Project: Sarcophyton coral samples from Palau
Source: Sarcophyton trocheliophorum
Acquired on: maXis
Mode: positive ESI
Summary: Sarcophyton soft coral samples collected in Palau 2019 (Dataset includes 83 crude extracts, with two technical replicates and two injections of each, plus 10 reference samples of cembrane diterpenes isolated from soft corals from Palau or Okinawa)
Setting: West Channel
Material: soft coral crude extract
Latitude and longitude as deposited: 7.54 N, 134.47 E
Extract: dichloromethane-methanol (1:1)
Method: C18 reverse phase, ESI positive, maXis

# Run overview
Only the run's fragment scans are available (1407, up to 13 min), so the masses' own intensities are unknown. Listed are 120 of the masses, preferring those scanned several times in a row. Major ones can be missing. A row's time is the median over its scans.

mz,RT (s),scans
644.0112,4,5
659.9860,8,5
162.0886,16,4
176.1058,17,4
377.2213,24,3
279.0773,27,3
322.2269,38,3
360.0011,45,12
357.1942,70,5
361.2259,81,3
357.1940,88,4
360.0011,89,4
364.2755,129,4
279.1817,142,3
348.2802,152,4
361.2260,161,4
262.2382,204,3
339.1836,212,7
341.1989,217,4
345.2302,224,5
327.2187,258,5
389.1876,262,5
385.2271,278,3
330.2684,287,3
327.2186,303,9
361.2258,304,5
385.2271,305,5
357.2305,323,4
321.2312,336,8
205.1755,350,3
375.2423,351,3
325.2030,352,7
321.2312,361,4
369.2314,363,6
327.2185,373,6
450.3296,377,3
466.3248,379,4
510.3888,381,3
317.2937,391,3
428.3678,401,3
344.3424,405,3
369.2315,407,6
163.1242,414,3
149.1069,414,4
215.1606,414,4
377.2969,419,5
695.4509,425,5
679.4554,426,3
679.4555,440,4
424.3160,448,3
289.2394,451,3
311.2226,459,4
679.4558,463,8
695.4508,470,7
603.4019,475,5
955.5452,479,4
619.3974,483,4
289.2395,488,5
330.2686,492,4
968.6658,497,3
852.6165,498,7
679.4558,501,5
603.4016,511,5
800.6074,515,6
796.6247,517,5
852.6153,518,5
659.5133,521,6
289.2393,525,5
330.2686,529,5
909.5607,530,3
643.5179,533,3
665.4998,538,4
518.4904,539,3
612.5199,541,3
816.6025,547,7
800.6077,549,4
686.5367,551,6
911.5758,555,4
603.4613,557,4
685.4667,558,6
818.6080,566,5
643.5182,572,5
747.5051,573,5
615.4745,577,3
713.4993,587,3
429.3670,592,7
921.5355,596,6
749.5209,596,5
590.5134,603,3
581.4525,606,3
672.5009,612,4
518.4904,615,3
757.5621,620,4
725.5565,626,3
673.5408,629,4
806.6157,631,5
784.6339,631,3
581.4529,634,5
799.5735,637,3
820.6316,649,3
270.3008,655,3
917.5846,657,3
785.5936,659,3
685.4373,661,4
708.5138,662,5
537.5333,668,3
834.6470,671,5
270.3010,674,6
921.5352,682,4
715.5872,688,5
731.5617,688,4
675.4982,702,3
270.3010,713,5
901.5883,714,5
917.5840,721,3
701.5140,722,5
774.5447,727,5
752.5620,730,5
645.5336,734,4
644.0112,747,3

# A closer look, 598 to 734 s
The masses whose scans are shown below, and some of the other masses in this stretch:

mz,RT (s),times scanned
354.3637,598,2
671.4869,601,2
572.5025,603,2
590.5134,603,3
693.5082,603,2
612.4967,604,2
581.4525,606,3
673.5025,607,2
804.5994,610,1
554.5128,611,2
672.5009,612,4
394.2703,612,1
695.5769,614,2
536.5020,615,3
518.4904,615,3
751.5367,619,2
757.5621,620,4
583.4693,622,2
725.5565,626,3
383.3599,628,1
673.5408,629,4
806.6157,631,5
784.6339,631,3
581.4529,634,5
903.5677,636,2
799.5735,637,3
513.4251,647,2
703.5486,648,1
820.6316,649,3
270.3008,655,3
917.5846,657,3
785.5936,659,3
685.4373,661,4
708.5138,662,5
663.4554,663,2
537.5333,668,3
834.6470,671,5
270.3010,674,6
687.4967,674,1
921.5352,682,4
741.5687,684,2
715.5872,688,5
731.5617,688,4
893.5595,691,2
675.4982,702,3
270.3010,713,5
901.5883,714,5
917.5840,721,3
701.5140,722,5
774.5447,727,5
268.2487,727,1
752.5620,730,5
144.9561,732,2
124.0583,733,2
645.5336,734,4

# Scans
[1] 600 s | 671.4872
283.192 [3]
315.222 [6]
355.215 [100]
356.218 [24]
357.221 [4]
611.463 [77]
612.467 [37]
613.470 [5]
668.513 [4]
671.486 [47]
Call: Tentative composition C39H68NaO7+.

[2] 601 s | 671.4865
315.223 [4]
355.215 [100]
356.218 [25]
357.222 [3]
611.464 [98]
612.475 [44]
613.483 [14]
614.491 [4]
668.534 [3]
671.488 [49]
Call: Tentative composition C39H68NaO7+.
Peaks:
671.488 C39H68NaO7+ (precursor)
613.483 C39H65O5+
611.464 C37H64NaO5+ (loss of C2H4O2)

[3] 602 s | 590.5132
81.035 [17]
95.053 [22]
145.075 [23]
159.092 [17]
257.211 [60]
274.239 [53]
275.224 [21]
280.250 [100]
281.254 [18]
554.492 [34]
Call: Mass differences fit 2 H2O to 554.492. Fragments with one fitting formula: 145.075 C9H9N2+. No confident formula. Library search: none.

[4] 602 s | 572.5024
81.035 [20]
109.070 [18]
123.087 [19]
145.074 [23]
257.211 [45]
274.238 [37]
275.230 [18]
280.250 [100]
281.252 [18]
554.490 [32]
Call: Mass differences fit H2O to 554.490. No confident formula. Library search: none.

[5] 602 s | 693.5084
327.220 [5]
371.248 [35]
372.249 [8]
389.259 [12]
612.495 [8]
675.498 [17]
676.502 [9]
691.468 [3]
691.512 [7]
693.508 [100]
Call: Mass differences fit H2O to 675.498. No confident formula. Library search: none.

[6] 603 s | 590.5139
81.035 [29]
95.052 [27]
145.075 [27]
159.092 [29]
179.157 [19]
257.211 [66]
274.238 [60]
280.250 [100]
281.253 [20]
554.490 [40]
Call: Mass differences fit 2 H2O to 554.490. No confident formula. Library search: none.

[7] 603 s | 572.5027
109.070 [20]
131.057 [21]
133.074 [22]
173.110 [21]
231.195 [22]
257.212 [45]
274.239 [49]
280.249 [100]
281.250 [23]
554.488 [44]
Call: No confident formula. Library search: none.

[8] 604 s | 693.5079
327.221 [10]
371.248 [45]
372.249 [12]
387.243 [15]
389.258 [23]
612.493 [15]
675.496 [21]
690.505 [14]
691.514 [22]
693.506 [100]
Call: Mass differences fit H2O to 675.496. No confident formula. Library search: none.

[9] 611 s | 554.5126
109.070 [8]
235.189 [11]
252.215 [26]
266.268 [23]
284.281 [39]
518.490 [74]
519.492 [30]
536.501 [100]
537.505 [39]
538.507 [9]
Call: Mass differences fit H2O to 536.501, 2 H2O to 518.490. No confident formula. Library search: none.

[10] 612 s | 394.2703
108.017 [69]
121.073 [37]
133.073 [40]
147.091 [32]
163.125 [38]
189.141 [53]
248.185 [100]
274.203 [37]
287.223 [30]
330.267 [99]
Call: Formula candidates: C21H36N3O4+ 0.23. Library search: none.

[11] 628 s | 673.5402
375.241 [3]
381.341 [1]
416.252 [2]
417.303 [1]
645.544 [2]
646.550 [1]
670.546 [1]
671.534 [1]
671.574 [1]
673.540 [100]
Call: Tentative composition C42H73O6+. A better scan would help confirm this.

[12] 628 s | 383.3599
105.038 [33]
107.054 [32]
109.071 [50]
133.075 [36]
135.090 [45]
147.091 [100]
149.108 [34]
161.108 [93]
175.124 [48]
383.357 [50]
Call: Fragments with one fitting formula: 149.108 C9H13N2+. No confident formula. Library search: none.

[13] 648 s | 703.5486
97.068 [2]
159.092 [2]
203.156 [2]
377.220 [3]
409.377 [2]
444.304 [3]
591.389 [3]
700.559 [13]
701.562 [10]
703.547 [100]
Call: No confident formula. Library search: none.

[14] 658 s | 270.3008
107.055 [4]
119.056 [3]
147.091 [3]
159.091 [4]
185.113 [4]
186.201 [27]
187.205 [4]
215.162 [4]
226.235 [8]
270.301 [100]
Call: No confident formula. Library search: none.

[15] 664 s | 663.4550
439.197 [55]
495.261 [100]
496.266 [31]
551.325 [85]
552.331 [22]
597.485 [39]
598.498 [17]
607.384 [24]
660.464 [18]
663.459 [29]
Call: The ion is C42H64O4P+. A better scan would help confirm this. Much of the strong signal is not assigned to this ion.

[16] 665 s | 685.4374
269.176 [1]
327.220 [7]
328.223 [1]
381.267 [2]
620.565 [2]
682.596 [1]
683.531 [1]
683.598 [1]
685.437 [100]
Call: [M+Na]+ of C42H63O4P; a weak lead is Tris(2,4-di-tert-butylphenyl)phosphate, CC(C)(C)c1ccc(OP(=O)(Oc2ccc(C(C)(C)C)cc2C(C)(C)C)Oc2ccc(C(C)(C)C)cc2C(C)(C)C)c(C(C)(C)C)c1 or something close to it. Another ion of the same compound would help confirm this.

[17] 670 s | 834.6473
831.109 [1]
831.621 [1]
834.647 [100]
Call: Tentative composition C47H89NNaO9+. Another ion of the same compound would help confirm this.

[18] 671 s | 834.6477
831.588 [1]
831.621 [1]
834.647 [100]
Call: Tentative composition C47H89NNaO9+. Another ion of the same compound would help confirm this.

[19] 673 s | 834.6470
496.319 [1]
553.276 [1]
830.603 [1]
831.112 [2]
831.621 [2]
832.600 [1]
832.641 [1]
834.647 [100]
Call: Tentative composition C47H89NNaO9+. Another ion of the same compound would help confirm this.

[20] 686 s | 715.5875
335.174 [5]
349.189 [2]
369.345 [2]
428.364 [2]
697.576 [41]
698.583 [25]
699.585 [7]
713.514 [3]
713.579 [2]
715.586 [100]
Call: Tentative composition C45H79O6+. A better scan would help confirm this.
Peaks:
715.586 C45H79O6+ (precursor)
698.583 C45H78O5+•
697.576 C45H77O5+ (loss of H2O)

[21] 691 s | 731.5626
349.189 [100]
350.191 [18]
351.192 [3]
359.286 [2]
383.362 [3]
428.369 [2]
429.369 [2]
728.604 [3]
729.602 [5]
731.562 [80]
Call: Formula candidates: C40H81N2O5P2+ 0.15. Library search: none.

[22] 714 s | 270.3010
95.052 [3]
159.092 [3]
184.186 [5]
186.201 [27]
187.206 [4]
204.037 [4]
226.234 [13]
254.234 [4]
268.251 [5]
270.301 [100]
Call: No confident formula. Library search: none.

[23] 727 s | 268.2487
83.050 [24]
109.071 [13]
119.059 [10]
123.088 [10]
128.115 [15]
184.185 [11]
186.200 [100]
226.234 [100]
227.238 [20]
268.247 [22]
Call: No confident formula. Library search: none.

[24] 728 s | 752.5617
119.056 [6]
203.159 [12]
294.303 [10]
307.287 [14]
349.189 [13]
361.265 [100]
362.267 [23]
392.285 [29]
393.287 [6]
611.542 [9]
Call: Tentatively the lipid PE O-38:5 (C43H78NO7P, [M+H]+). A better scan would help confirm this.

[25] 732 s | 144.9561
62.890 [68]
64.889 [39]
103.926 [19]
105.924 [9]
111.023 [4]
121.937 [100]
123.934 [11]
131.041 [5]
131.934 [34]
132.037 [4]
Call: Likely inorganic or metal-containing ion.

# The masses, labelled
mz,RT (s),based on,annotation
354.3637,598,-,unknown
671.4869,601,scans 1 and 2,tentatively C39H68NaO7+
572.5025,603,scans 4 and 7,unknown
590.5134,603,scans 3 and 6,unknown
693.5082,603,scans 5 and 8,unknown
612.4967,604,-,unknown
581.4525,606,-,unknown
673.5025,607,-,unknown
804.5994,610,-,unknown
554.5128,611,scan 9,unknown
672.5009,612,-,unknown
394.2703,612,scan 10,unknown
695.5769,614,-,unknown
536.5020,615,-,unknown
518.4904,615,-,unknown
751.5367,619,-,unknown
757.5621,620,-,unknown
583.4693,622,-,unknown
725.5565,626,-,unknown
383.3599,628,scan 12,unknown
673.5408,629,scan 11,tentatively C42H73O6+
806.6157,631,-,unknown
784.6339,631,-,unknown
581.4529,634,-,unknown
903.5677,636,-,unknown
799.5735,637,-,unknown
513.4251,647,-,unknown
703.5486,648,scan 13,unknown
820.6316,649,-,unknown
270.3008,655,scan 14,unknown
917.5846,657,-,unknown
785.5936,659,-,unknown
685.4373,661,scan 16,"tentatively Tris(2,4-di-tert-butylphenyl)phosphate or an isomer, C42H63O4P [M+Na]+, usually a lab contaminant"
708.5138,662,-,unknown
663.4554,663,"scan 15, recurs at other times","probably C42H64O4P+ (the spectrum may be mixed) (perhaps background, or a peak's tail)"
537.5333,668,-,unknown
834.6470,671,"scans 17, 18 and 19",tentatively C47H89NNaO9+
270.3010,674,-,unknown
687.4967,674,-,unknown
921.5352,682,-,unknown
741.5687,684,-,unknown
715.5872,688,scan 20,tentatively C45H79O6+
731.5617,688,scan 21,unknown
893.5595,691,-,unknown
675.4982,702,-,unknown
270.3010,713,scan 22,unknown
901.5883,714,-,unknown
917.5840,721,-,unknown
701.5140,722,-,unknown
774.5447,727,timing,probably [M+Na]+ of the molecule that gives 752.5620 (tentatively PE O-38:5)
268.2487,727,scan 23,unknown
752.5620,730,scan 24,"tentatively PE O-38:5, C43H78NO7P [M+H]+"
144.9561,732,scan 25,probably an inorganic or metal-containing ion
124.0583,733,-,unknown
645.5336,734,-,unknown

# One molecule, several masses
- At 730 s, 2 masses probably come from one molecule, tentatively PE O-38:5 (C43H78NO7P): 752.5620 [M+H]+ and 774.5447 [M+Na]+.